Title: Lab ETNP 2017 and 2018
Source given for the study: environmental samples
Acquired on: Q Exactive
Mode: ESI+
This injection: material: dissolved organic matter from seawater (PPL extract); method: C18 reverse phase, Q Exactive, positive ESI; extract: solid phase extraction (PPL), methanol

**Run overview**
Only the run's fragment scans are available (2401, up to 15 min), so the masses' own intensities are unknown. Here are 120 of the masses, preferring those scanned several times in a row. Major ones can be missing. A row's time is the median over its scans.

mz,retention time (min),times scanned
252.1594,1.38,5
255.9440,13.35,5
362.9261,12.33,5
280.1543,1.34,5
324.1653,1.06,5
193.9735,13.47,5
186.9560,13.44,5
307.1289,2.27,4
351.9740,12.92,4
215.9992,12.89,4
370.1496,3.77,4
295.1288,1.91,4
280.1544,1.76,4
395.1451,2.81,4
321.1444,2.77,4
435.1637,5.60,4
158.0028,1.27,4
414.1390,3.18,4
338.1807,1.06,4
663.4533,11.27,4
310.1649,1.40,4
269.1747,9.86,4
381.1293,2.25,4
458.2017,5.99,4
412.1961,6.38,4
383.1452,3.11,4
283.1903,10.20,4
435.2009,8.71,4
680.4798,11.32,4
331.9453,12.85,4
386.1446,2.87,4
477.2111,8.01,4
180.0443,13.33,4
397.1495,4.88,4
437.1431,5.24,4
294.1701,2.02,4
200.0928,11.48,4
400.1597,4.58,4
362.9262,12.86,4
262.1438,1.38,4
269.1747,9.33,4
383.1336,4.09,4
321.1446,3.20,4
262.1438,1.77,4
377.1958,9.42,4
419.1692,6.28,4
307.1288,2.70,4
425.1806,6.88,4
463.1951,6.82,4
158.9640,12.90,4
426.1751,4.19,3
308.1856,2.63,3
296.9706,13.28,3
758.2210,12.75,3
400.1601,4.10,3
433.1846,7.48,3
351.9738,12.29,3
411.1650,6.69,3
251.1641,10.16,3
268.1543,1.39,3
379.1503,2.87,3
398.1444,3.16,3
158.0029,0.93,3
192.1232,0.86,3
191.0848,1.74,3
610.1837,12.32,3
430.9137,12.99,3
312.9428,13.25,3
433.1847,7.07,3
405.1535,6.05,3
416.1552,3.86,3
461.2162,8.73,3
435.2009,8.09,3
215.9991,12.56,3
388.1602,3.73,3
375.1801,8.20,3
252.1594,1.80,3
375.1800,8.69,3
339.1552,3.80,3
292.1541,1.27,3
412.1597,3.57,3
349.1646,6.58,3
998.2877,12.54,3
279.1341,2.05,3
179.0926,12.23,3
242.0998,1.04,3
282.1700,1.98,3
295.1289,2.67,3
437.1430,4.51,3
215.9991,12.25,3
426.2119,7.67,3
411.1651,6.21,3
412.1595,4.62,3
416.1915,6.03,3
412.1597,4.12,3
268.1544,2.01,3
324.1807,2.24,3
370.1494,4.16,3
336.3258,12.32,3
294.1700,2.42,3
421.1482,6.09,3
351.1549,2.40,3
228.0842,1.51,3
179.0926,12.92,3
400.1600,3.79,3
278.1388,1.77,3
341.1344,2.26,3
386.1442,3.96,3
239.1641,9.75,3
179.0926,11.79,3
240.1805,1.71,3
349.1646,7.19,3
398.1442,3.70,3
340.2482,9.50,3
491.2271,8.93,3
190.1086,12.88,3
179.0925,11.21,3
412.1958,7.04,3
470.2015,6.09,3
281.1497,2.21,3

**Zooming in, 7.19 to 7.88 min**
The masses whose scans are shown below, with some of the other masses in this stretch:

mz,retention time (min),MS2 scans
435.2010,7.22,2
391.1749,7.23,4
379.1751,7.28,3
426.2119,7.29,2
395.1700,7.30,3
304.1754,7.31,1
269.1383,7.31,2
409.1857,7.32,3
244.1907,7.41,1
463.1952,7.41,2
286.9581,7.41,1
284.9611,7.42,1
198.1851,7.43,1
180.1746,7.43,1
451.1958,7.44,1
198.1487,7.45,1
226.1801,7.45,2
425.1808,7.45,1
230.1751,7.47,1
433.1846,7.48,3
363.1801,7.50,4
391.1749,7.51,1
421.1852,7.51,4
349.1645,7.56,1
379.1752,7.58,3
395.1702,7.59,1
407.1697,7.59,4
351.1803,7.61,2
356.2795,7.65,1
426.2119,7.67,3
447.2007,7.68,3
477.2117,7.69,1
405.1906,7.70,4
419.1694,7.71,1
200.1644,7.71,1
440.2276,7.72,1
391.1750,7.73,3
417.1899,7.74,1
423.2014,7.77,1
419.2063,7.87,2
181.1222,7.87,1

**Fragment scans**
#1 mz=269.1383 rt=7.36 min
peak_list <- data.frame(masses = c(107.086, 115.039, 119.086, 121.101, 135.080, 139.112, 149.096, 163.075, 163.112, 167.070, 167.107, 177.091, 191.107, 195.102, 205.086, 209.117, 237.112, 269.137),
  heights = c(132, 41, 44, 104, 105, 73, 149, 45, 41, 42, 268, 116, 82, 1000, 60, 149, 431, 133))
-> Composition C14H21O5+; not identified further. (p = 1.00).
Peaks: 107.086 C8H11+; 115.039 C5H7O3+; 119.086 C9H11+; 121.101 C9H13+; 135.080 C9H11O+; 139.112 C9H15O+; 149.096 C10H13O+; 163.075 C10H11O2+; 163.112 C11H15O+; 167.070 C9H11O3+; 167.107 C10H15O2+; 177.091 C11H13O2+ (C3H8O3 lost); 191.107 C12H15O2+ (C2H6O3 lost); 195.102 C11H15O3+ (C3H6O2 lost); 205.086 C12H13O3+; 209.117 C12H17O3+ (C2H4O2 lost); 237.112 C13H17O4+ (CH4O lost); 269.137 C14H21O5+ precursor

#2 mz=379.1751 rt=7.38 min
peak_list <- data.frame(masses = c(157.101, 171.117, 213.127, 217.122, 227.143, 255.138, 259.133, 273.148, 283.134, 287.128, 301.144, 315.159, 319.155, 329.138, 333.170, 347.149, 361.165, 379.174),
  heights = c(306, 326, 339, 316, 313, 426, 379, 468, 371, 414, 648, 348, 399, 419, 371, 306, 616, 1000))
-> Likely formula C20H26O7 ([M+H]+, ion C20H27O7+). (p = 0.93).
Peaks: 157.101 C12H13+; 171.117 C13H15+; 213.127 C15H17O+; 217.122 C14H17O2+; 227.143 C16H19O+; 255.138 C17H19O2+; 259.133 C16H19O3+; 273.148 C17H21O3+; 283.134 C18H19O3+; 287.128 C17H19O4+ (C3H8O3 lost); 301.144 C18H21O4+ (C2H6O3 lost); 315.159 C19H23O4+ (CH2O2 + H2O lost); 319.155 C18H23O5+ (C2H4O2 lost); 329.138 C19H21O5+; 333.170 C19H25O5+ (CH2O2 lost); 347.149 C19H23O6+ (CH4O lost); 361.165 C20H25O6+ (H2O lost); 379.174 C20H27O7+ precursor

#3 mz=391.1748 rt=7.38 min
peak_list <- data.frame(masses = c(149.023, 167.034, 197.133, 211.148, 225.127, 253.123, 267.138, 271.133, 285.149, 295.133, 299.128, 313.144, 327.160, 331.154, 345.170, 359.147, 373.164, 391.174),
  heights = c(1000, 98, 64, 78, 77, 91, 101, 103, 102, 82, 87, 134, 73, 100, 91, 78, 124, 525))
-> Composition C21H27O7+; not identified further. (p = 1.00).
Peaks: 149.023 C8H5O3+; 167.034 C8H7O4+; 197.133 C15H17+; 211.148 C16H19+; 225.127 C16H17O+; 253.123 C17H17O2+; 267.138 C18H19O2+; 271.133 C17H19O3+; 285.149 C18H21O3+; 295.133 C19H19O3+; 299.128 C18H19O4+ (C3H8O3 lost); 313.144 C19H21O4+ (C2H6O3 lost); 327.160 C20H23O4+ (CH2O2 + H2O lost); 331.154 C19H23O5+ (C2H4O2 lost); 345.170 C20H25O5+ (CH2O2 lost); 373.164 C21H25O6+ (H2O lost); 391.174 C21H27O7+ precursor

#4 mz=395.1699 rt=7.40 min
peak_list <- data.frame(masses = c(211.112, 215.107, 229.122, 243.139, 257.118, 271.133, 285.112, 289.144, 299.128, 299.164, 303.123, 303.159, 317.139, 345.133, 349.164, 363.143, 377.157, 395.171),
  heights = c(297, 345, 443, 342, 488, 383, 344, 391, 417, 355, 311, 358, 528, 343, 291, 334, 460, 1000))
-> Likely formula C20H26O8 ([M+H]+, ion C20H27O8+). (p = 0.94).
Peaks: 211.112 C15H15O+; 215.107 C14H15O2+; 229.122 C15H17O2+; 243.139 C16H19O2+; 257.118 C16H17O3+; 271.133 C17H19O3+; 285.112 C17H17O4+; 289.144 C17H21O4+; 299.128 C18H19O4+; 299.164 C19H23O3+ (CH4O5 lost); 303.123 C17H19O5+ (C3H8O3 lost); 303.159 C18H23O4+ (C2H4O4 lost); 317.139 C18H21O5+ (C2H6O3 lost); 345.133 C19H21O6+; 349.164 C19H25O6+ (CH2O2 lost); 363.143 C19H23O7+ (CH4O lost); 395.171 C20H27O8+ precursor

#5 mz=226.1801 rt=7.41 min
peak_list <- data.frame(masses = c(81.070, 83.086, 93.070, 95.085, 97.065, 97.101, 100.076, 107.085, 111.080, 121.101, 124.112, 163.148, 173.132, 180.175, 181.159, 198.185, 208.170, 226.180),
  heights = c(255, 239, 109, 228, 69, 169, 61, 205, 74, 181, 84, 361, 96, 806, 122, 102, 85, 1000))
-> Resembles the [M+H-H2O]+ spectrum of Brassylic acid (O=C(O)CCCCCCCCCCCC(=O)O, m/z 227.1642); the precursor differs by +HN -O. Ion formula C13H24NO2+. Likely change: O replaced by NH (such as acid to amide). The link is tentative.
Peaks: 81.070 C6H9+; 83.086 C6H11+; 93.070 C7H9+; 95.085 C7H11+; 97.065 C6H9O+; 97.101 C7H13+; 100.076 C5H10NO+; 107.085 C8H11+; 111.080 C7H11O+; 121.101 C9H13+; 124.112 C8H14N+; 163.148 C12H19+ (CH5NO2 lost); 173.132 C13H17+ (2 H2O + NH3 lost); 180.175 C12H22N+ (CH2O2 lost); 181.159 C12H21O+ (CH3NO lost); 208.170 C13H22NO+ (H2O lost); 226.180 C13H24NO2+ precursor

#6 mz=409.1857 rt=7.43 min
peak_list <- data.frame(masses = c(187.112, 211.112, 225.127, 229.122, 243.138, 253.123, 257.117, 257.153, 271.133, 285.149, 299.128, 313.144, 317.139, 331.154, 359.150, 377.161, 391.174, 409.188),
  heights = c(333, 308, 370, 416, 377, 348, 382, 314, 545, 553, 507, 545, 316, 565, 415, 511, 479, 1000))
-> Likely formula C21H28O8 ([M+H]+, ion C21H29O8+). (p = 0.96).
Peaks: 187.112 C13H15O+; 211.112 C15H15O+; 225.127 C16H17O+; 229.122 C15H17O2+; 243.138 C16H19O2+; 257.117 C16H17O3+; 257.153 C17H21O2+; 271.133 C17H19O3+; 285.149 C18H21O3+; 299.128 C18H19O4+; 313.144 C19H21O4+; 317.139 C18H21O5+ (C3H8O3 lost); 331.154 C19H23O5+ (C2H6O3 lost); 359.150 C20H23O6+; 377.161 C20H25O7+ (CH4O lost); 391.174 C21H27O7+ (H2O lost); 409.188 C21H29O8+ precursor

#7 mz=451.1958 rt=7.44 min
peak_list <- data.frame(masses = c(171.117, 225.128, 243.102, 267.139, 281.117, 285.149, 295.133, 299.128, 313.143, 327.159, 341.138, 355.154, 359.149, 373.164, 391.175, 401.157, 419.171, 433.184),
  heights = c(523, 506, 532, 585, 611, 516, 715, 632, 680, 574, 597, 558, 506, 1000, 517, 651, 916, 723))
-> Ion formula probably C23H31O9+. (p = 0.72).
Peaks: 171.117 C13H15+; 225.128 C16H17O+; 243.102 C15H15O3+; 285.149 C18H21O3+; 299.128 C18H19O4+; 313.143 C19H21O4+; 327.159 C20H23O4+; 341.138 C20H21O5+; 355.154 C21H23O5+; 359.149 C20H23O6+ (C3H8O3 lost); 373.164 C21H25O6+ (C2H6O3 lost); 391.175 C21H27O7+ (C2H4O2 lost); 419.171 C22H27O8+ (CH4O lost)

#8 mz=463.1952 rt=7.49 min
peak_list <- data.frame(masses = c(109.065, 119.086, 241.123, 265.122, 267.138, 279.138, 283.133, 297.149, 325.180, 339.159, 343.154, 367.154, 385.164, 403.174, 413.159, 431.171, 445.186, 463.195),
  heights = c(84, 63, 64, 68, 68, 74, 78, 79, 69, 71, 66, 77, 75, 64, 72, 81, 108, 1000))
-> Ion formula probably C24H31O9+. (p = 0.54).
Peaks: 109.065 C7H9O+; 119.086 C9H11+; 241.123 C16H17O2+; 265.122 C18H17O2+; 267.138 C18H19O2+; 279.138 C19H19O2+; 283.133 C18H19O3+; 297.149 C19H21O3+; 325.180 C21H25O3+; 339.159 C21H23O4+; 343.154 C20H23O5+; 367.154 C22H23O5+; 385.164 C22H25O6+ (C2H6O3 lost); 413.159 C23H25O7+; 431.171 C23H27O8+ (CH4O lost); 445.186 C24H29O8+ (H2O lost); 463.195 C24H31O9+ precursor

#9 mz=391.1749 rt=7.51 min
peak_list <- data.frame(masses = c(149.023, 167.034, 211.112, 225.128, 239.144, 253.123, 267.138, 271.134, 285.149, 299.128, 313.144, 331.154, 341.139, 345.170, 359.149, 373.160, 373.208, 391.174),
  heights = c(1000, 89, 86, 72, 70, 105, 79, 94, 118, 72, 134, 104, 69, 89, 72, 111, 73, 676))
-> Composition C21H27O7+; not identified further. (p = 1.00).
Peaks: 149.023 C8H5O3+; 167.034 C8H7O4+; 211.112 C15H15O+; 225.128 C16H17O+; 253.123 C17H17O2+; 267.138 C18H19O2+; 271.134 C17H19O3+; 285.149 C18H21O3+; 299.128 C18H19O4+ (C3H8O3 lost); 313.144 C19H21O4+ (C2H6O3 lost); 331.154 C19H23O5+ (C2H4O2 lost); 341.139 C20H21O5+; 345.170 C20H25O5+ (CH2O2 lost); 359.149 C20H23O6+ (CH4O lost); 391.174 C21H27O7+ precursor

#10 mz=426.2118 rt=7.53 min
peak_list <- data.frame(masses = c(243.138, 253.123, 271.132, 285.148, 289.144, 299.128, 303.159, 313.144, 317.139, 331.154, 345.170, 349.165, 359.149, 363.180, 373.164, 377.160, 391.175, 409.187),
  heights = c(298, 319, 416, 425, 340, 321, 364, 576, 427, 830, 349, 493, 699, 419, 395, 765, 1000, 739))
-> Likely formula C21H28O8 ([M+NH4]+, ion C21H32NO8+). (p = 0.95).
Peaks: 243.138 C16H19O2+; 285.148 C18H21O3+; 289.144 C17H21O4+; 299.128 C18H19O4+; 303.159 C18H23O4+; 313.144 C19H21O4+; 317.139 C18H21O5+; 331.154 C19H23O5+; 345.170 C20H25O5+; 349.165 C19H25O6+ (C2H7NO2 lost); 359.149 C20H23O6+; 363.180 C20H27O6+ (CH5NO2 lost); 373.164 C21H25O6+ (2 H2O + NH3 lost); 377.160 C20H25O7+; 391.175 C21H27O7+ (H2O + NH3 lost)

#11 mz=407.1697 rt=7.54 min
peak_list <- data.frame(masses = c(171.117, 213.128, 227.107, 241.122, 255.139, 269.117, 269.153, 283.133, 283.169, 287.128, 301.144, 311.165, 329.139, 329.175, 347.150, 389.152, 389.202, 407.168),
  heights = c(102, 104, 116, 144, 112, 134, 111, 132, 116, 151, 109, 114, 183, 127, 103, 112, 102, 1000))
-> Likely formula C21H26O8 ([M+H]+, ion C21H27O8+). (p = 0.88).
Peaks: 171.117 C13H15+; 213.128 C15H17O+; 227.107 C15H15O2+; 241.122 C16H17O2+; 255.139 C17H19O2+; 269.117 C17H17O3+; 269.153 C18H21O2+; 283.133 C18H19O3+; 283.169 C19H23O2+; 287.128 C17H19O4+; 301.144 C18H21O4+; 311.165 C20H23O3+ (CH4O5 lost); 329.139 C19H21O5+ (C2H6O3 lost); 329.175 C20H25O4+ (CH2O4 lost); 347.150 C19H23O6+ (C2H4O2 lost); 407.168 C21H27O8+ precursor

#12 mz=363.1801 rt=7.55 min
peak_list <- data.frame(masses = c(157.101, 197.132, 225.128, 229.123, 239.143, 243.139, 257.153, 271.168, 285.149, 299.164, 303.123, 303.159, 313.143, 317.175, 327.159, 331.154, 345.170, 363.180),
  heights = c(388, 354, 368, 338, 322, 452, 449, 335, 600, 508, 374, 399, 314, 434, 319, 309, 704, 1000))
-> Composition C20H27O6+; not identified further. (p = 1.00).
Peaks: 157.101 C12H13+; 197.132 C15H17+; 225.128 C16H17O+; 229.123 C15H17O2+; 239.143 C17H19O+; 243.139 C16H19O2+; 257.153 C17H21O2+; 285.149 C18H21O3+ (C2H6O3 lost); 299.164 C19H23O3+ (CH2O2 + H2O lost); 303.123 C17H19O5+ (C3H8O lost); 303.159 C18H23O4+ (C2H4O2 lost); 313.143 C19H21O4+; 317.175 C19H25O4+ (CH2O2 lost); 327.159 C20H23O4+ (2 H2O lost); 331.154 C19H23O5+ (CH4O lost); 345.170 C20H25O5+ (H2O lost); 363.180 C20H27O6+ precursor

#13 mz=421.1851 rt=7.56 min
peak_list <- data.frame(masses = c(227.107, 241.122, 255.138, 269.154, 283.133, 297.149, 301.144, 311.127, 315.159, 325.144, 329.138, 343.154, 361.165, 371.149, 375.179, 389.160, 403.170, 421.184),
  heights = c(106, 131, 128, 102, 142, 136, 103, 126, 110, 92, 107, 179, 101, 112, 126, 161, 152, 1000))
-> Likely formula C22H28O8 ([M+H]+, ion C22H29O8+). (p = 0.88).
Peaks: 227.107 C15H15O2+; 241.122 C16H17O2+; 255.138 C17H19O2+; 269.154 C18H21O2+; 283.133 C18H19O3+; 297.149 C19H21O3+; 301.144 C18H21O4+; 311.127 C19H19O4+; 315.159 C19H23O4+; 325.144 C20H21O4+; 329.138 C19H21O5+ (C3H8O3 lost); 343.154 C20H23O5+ (C2H6O3 lost); 361.165 C20H25O6+ (C2H4O2 lost); 371.149 C21H23O6+; 389.160 C21H25O7+ (CH4O lost); 421.184 C22H29O8+ precursor

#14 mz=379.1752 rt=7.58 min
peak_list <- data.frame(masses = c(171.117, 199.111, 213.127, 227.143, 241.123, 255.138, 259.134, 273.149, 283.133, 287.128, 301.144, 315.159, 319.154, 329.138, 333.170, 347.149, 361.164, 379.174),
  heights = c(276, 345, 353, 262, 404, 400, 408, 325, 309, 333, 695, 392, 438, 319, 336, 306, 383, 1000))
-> Likely formula C20H26O7 ([M+H]+, ion C20H27O7+). (p = 0.90).
Peaks: 171.117 C13H15+; 199.111 C14H15O+; 213.127 C15H17O+; 227.143 C16H19O+; 241.123 C16H17O2+; 255.138 C17H19O2+; 259.134 C16H19O3+; 273.149 C17H21O3+; 283.133 C18H19O3+; 287.128 C17H19O4+ (C3H8O3 lost); 301.144 C18H21O4+ (C2H6O3 lost); 315.159 C19H23O4+ (CH2O2 + H2O lost); 319.154 C18H23O5+ (C2H4O2 lost); 329.138 C19H21O5+; 333.170 C19H25O5+ (CH2O2 lost); 347.149 C19H23O6+ (CH4O lost); 361.164 C20H25O6+ (H2O lost); 379.174 C20H27O7+ precursor

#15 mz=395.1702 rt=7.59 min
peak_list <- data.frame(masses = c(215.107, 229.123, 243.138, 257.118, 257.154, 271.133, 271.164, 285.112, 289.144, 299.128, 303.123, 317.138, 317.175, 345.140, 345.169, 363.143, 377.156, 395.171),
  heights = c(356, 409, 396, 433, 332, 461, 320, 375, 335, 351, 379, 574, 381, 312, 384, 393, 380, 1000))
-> Likely formula C20H26O8 ([M+H]+, ion C20H27O8+). (p = 0.95).
Peaks: 215.107 C14H15O2+; 229.123 C15H17O2+; 243.138 C16H19O2+; 257.154 C17H21O2+; 271.133 C17H19O3+; 285.112 C17H17O4+; 289.144 C17H21O4+; 299.128 C18H19O4+; 303.123 C17H19O5+ (C3H8O3 lost); 317.138 C18H21O5+ (C2H6O3 lost); 317.175 C19H25O4+ (CH2O4 lost); 363.143 C19H23O7+ (CH4O lost); 395.171 C20H27O8+ precursor

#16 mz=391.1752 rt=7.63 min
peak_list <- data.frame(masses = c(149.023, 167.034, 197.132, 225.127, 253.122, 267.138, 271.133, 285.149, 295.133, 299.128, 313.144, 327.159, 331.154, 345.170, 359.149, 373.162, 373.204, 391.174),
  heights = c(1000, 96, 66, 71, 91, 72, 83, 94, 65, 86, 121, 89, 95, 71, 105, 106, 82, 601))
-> Composition C21H27O7+; not identified further. (p = 1.00).
Peaks: 149.023 C8H5O3+; 167.034 C8H7O4+; 197.132 C15H17+; 225.127 C16H17O+; 253.122 C17H17O2+; 267.138 C18H19O2+; 271.133 C17H19O3+; 285.149 C18H21O3+; 295.133 C19H19O3+; 299.128 C18H19O4+ (C3H8O3 lost); 313.144 C19H21O4+ (C2H6O3 lost); 327.159 C20H23O4+ (CH2O2 + H2O lost); 331.154 C19H23O5+ (C2H4O2 lost); 345.170 C20H25O5+ (CH2O2 lost); 359.149 C20H23O6+ (CH4O lost); 391.174 C21H27O7+ precursor

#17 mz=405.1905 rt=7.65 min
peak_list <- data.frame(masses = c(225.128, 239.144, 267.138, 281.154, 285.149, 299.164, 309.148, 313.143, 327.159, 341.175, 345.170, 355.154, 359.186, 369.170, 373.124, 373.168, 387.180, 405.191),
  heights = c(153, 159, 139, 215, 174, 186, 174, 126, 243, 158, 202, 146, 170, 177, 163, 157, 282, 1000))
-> Likely formula C22H28O7 ([M+H]+, ion C22H29O7+). (p = 0.86).
Peaks: 225.128 C16H17O+; 239.144 C17H19O+; 267.138 C18H19O2+; 281.154 C19H21O2+; 285.149 C18H21O3+; 299.164 C19H23O3+; 309.148 C20H21O3+; 313.143 C19H21O4+ (C3H8O3 lost); 327.159 C20H23O4+ (C2H6O3 lost); 341.175 C21H25O4+ (CH2O2 + H2O lost); 345.170 C20H25O5+ (C2H4O2 lost); 355.154 C21H23O5+; 359.186 C21H27O5+ (CH2O2 lost); 369.170 C22H25O5+ (2 H2O lost); 387.180 C22H27O6+ (H2O lost); 405.191 C22H29O7+ precursor

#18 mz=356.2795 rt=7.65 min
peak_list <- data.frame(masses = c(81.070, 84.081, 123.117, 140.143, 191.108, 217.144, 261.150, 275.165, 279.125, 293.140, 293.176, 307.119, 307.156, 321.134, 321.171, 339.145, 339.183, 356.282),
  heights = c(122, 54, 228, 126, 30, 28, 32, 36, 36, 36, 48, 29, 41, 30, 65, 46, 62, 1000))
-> Likely formula C20H37NO4 ([M+H]+, ion C20H38NO4+). A better scan would help confirm this. (p = 0.92).
Ranked candidates for C20H37NO4 [M+H]+: COC(=O)CCCCCCCCC(=O)OC1CC(C)(C)NC(C)(C)C1 (in silico), p=18%; something else, p=82%
Peaks: 81.070 C6H9+; 84.081 C5H10N+; 123.117 C9H15+; 140.143 C9H18N+; 191.108 C12H15O2+; 217.144 C11H21O4+; 356.282 C20H38NO4+ precursor

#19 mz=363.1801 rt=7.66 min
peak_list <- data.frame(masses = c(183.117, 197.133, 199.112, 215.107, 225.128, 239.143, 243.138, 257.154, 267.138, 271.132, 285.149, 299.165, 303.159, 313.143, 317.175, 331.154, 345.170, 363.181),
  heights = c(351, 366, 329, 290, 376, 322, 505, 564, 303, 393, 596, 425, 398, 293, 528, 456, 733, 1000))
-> Composition C20H27O6+; not identified further. (p = 1.00).
Peaks: 183.117 C14H15+; 197.133 C15H17+; 199.112 C14H15O+; 215.107 C14H15O2+; 225.128 C16H17O+; 239.143 C17H19O+; 243.138 C16H19O2+; 257.154 C17H21O2+; 267.138 C18H19O2+; 271.132 C17H19O3+ (C3H8O3 lost); 285.149 C18H21O3+ (C2H6O3 lost); 299.165 C19H23O3+ (CH2O2 + H2O lost); 303.159 C18H23O4+ (C2H4O2 lost); 313.143 C19H21O4+; 317.175 C19H25O4+ (CH2O2 lost); 331.154 C19H23O5+ (CH4O lost); 345.170 C20H25O5+ (H2O lost); 363.181 C20H27O6+ precursor

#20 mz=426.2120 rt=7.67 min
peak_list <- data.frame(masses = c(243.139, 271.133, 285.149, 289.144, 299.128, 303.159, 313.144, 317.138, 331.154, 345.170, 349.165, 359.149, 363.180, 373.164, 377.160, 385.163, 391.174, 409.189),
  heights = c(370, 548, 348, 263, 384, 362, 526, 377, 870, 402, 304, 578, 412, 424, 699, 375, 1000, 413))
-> Likely formula C21H28O8 ([M+NH4]+, ion C21H32NO8+). (p = 0.95).
Peaks: 243.139 C16H19O2+; 285.149 C18H21O3+; 289.144 C17H21O4+; 299.128 C18H19O4+; 303.159 C18H23O4+; 313.144 C19H21O4+; 317.138 C18H21O5+; 331.154 C19H23O5+; 345.170 C20H25O5+; 349.165 C19H25O6+ (C2H7NO2 lost); 359.149 C20H23O6+; 363.180 C20H27O6+ (CH5NO2 lost); 373.164 C21H25O6+ (2 H2O + NH3 lost); 377.160 C20H25O7+; 391.174 C21H27O7+ (H2O + NH3 lost)

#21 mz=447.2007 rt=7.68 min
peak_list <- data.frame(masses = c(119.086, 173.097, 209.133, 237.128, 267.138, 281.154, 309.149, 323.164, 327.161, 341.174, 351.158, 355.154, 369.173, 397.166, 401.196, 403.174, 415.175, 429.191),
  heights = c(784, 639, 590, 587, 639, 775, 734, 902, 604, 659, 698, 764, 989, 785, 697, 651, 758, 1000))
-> Composition C24H31O8+; not identified further. (p = 0.97).
Ranked candidates for C24H30O8 [M+H]+: COC(=O)C1C(O)C2=CC(=O)CCC2(C)C23OC2CC2(C)C(CCC24CC(O)C(=O)O4)C13, p=18%; COC(=O)C1C(=O)C2CC(=O)CCC2(C)C23OC2CC2(C)C(C(O)CC24CCC(=O)O4)C13, p=4%; something else, p=78%
Peaks: 119.086 C9H11+; 173.097 C12H13O+; 209.133 C16H17+; 237.128 C17H17O+; 267.138 C18H19O2+; 281.154 C19H21O2+; 309.149 C20H21O3+; 323.164 C21H23O3+; 341.174 C21H25O4+; 351.158 C22H23O4+; 355.154 C21H23O5+ (C3H8O3 lost); 401.196 C23H29O6+ (CH2O2 lost); 403.174 C22H27O7+ (C2H4O lost); 415.175 C23H27O7+ (CH4O lost); 429.191 C24H29O7+ (H2O lost)

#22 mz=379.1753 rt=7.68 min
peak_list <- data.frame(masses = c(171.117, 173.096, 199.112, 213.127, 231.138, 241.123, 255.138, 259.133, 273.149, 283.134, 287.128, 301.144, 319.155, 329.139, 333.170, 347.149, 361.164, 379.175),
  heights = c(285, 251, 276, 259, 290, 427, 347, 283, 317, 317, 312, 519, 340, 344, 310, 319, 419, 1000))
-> Likely formula C20H26O7 ([M+H]+, ion C20H27O7+). (p = 0.89).
Peaks: 171.117 C13H15+; 173.096 C12H13O+; 199.112 C14H15O+; 213.127 C15H17O+; 231.138 C15H19O2+; 241.123 C16H17O2+; 255.138 C17H19O2+; 259.133 C16H19O3+; 273.149 C17H21O3+; 283.134 C18H19O3+; 287.128 C17H19O4+ (C3H8O3 lost); 301.144 C18H21O4+ (C2H6O3 lost); 319.155 C18H23O5+ (C2H4O2 lost); 329.139 C19H21O5+; 333.170 C19H25O5+ (CH2O2 lost); 347.149 C19H23O6+ (CH4O lost); 361.164 C20H25O6+ (H2O lost); 379.175 C20H27O7+ precursor

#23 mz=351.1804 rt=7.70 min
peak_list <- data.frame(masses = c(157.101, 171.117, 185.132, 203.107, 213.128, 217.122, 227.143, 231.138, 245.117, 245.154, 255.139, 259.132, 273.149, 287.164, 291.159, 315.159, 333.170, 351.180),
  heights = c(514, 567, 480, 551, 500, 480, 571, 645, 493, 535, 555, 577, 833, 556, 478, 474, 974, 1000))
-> Likely formula C19H26O6 ([M+H]+, ion C19H27O6+). (p = 0.88).
Peaks: 157.101 C12H13+; 171.117 C13H15+; 185.132 C14H17+; 203.107 C13H15O2+; 213.128 C15H17O+; 217.122 C14H17O2+; 227.143 C16H19O+; 231.138 C15H19O2+; 245.117 C15H17O3+; 245.154 C16H21O2+; 255.139 C17H19O2+; 273.149 C17H21O3+ (C2H6O3 lost); 287.164 C18H23O3+ (CH2O2 + H2O lost); 291.159 C17H23O4+ (C2H4O2 lost); 315.159 C19H23O4+ (2 H2O lost); 333.170 C19H25O5+ (H2O lost); 351.180 C19H27O6+ precursor

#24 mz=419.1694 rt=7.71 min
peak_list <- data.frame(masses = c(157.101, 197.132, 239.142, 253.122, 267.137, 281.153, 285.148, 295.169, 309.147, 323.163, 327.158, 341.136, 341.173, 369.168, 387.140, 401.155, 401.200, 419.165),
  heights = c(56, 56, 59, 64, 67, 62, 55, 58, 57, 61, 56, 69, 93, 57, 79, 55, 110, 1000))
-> Reads as calcium adduct ion (CaC16H31N2O8+). (p = 0.60)

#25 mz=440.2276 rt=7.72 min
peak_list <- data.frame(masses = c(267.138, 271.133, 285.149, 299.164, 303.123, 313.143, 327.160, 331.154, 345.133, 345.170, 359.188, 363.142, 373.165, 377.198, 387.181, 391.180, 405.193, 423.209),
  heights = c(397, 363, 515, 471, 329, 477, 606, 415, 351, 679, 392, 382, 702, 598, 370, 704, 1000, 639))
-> Likely formula C22H30O8 ([M+NH4]+, ion C22H34NO8+). (p = 0.97).
Peaks: 299.164 C19H23O3+; 313.143 C19H21O4+; 327.160 C20H23O4+; 331.154 C19H23O5+; 345.133 C19H21O6+; 345.170 C20H25O5+; 373.165 C21H25O6+; 387.181 C22H27O6+ (2 H2O + NH3 lost)

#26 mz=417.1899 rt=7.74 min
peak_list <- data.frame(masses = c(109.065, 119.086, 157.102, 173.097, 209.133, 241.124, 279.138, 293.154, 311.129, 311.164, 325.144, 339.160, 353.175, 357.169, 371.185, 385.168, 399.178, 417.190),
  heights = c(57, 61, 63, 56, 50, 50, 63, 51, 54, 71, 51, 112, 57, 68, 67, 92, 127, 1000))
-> Composition C23H29O7+; not identified further. A better scan would help confirm this. (p = 0.91).
Peaks: 109.065 C7H9O+; 119.086 C9H11+; 157.102 C12H13+; 173.097 C12H13O+; 209.133 C16H17+; 279.138 C19H19O2+; 293.154 C20H21O2+; 311.129 C19H19O4+; 311.164 C20H23O3+; 325.144 C20H21O4+ (C3H8O3 lost); 339.160 C21H23O4+ (C2H6O3 lost); 353.175 C22H25O4+ (CH2O2 + H2O lost); 357.169 C21H25O5+ (C2H4O2 lost); 371.185 C22H27O5+ (CH2O2 lost); 417.190 C23H29O7+ precursor

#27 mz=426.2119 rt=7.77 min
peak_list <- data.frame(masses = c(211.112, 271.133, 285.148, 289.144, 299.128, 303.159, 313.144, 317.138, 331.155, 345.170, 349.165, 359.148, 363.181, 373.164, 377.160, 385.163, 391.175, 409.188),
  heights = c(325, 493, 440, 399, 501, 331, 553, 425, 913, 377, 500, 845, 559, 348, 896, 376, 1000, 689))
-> Likely formula C21H28O8 ([M+NH4]+, ion C21H32NO8+). (p = 0.95).
Peaks: 211.112 C15H15O+; 285.148 C18H21O3+; 289.144 C17H21O4+; 299.128 C18H19O4+; 303.159 C18H23O4+; 313.144 C19H21O4+; 317.138 C18H21O5+; 331.155 C19H23O5+; 345.170 C20H25O5+; 349.165 C19H25O6+ (C2H7NO2 lost); 359.148 C20H23O6+; 363.181 C20H27O6+ (CH5NO2 lost); 373.164 C21H25O6+ (2 H2O + NH3 lost); 377.160 C20H25O7+; 391.175 C21H27O7+ (H2O + NH3 lost)

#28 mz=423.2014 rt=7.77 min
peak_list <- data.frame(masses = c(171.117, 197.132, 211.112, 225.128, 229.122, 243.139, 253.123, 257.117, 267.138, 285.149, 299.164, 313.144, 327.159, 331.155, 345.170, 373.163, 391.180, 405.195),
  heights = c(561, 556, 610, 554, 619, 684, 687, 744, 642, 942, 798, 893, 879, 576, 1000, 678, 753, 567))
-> Elutes with scan 25, and the two masses fit one molecule, C22H30O8, as [M+NH4]+ there and [M+H]+ here. That would make the ion C22H31O8+.
Peaks: 171.117 C13H15+; 197.132 C15H17+; 211.112 C15H15O+; 225.128 C16H17O+; 229.122 C15H17O2+; 257.117 C16H17O3+; 285.149 C18H21O3+; 299.164 C19H23O3+; 313.144 C19H21O4+; 327.159 C20H23O4+; 331.155 C19H23O5+ (C3H8O3 lost); 345.170 C20H25O5+ (C2H6O3 lost)

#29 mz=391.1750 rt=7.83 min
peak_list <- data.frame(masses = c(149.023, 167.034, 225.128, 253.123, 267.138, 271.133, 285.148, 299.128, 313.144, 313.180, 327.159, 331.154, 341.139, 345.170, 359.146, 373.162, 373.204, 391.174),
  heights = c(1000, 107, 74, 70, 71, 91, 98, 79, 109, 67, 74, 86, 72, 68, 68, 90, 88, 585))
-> Composition C21H27O7+; not identified further. (p = 1.00).
Peaks: 149.023 C8H5O3+; 167.034 C8H7O4+; 225.128 C16H17O+; 253.123 C17H17O2+; 267.138 C18H19O2+; 271.133 C17H19O3+; 285.148 C18H21O3+; 299.128 C18H19O4+ (C3H8O3 lost); 313.144 C19H21O4+ (C2H6O3 lost); 313.180 C20H25O3+ (CH2O4 lost); 327.159 C20H23O4+ (CH2O2 + H2O lost); 331.154 C19H23O5+ (C2H4O2 lost); 341.139 C20H21O5+; 345.170 C20H25O5+ (CH2O2 lost); 391.174 C21H27O7+ precursor

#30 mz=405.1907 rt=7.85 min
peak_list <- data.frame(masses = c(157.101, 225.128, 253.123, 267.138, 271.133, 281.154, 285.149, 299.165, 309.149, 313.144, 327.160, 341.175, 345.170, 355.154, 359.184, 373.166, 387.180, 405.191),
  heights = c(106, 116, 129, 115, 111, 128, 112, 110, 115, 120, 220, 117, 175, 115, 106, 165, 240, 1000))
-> Likely formula C22H28O7 ([M+H]+, ion C22H29O7+). (p = 0.86).
Peaks: 157.101 C12H13+; 225.128 C16H17O+; 253.123 C17H17O2+; 267.138 C18H19O2+; 271.133 C17H19O3+; 281.154 C19H21O2+; 285.149 C18H21O3+; 299.165 C19H23O3+; 309.149 C20H21O3+; 313.144 C19H21O4+ (C3H8O3 lost); 327.160 C20H23O4+ (C2H6O3 lost); 341.175 C21H25O4+ (CH2O2 + H2O lost); 345.170 C20H25O5+ (C2H4O2 lost); 355.154 C21H23O5+; 359.184 C21H27O5+ (CH2O2 lost); 387.180 C22H27O6+ (H2O lost); 405.191 C22H29O7+ precursor

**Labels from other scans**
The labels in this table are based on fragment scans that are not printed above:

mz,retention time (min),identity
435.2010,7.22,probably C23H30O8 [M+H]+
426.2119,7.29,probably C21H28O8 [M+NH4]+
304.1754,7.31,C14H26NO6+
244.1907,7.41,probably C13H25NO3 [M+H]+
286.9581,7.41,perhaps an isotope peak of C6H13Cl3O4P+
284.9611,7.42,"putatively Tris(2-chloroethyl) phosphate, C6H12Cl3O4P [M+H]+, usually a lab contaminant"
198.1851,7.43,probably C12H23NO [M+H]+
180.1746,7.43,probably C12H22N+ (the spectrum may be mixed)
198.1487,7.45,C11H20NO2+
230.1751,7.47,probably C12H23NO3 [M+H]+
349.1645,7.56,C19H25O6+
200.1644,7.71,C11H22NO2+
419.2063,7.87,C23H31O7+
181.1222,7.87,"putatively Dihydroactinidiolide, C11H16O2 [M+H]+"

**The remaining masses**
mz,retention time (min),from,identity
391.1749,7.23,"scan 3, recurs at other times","C21H27O7+ (perhaps background, or a peak's tail)"
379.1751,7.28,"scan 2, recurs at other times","probably C20H26O7 [M+H]+ (perhaps background, or a peak's tail)"
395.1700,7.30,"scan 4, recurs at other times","probably C20H26O8 [M+H]+ (perhaps background, or a peak's tail)"
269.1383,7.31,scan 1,C14H21O5+
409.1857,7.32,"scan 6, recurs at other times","probably C21H28O8 [M+H]+ (perhaps background, or a peak's tail)"
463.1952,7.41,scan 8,tentatively C24H31O9+
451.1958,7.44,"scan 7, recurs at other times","tentatively C23H31O9+ (perhaps background, or a peak's tail)"
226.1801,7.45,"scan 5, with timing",probably [M+H-H2O]+ of the molecule that gives 244.1907 (C13H25NO3)
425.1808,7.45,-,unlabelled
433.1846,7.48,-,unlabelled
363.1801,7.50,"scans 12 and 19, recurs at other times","C20H27O6+ (perhaps background, or a peak's tail)"
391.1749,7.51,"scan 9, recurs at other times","C21H27O7+ (perhaps background, or a peak's tail)"
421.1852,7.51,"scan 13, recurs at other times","probably C22H28O8 [M+H]+ (perhaps background, or a peak's tail)"
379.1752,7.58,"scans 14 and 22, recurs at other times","probably C20H26O7 [M+H]+ (perhaps background, or a peak's tail)"
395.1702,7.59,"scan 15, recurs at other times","probably C20H26O8 [M+H]+ (perhaps background, or a peak's tail)"
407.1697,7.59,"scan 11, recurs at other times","probably C21H26O8 [M+H]+ (perhaps background, or a peak's tail)"
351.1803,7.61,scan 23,probably C19H26O6 [M+H]+
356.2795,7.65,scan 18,probably C20H37NO4 [M+H]+
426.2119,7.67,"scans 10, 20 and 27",probably C21H28O8 [M+NH4]+
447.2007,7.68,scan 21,C24H31O8+
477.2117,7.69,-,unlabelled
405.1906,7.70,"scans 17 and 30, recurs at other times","probably C22H28O7 [M+H]+ (perhaps background, or a peak's tail)"
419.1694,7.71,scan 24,probably a calcium adduct ion
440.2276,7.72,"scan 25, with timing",probably [M+NH4]+ of the molecule that gives 423.2014 (C22H30O8)
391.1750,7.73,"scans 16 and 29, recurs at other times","C21H27O7+ (perhaps background, or a peak's tail)"
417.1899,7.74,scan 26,probably C23H29O7+
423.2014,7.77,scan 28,probably C22H30O8 [M+H]+

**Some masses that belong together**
- At 7.41 min, 2 masses probably come from one molecule, C13H25NO3: 244.1907 [M+H]+ and 226.1801 [M+H-H2O]+.
- At 7.77 min, 2 masses probably come from one molecule, C22H30O8: 423.2014 [M+H]+ and 440.2276 [M+NH4]+.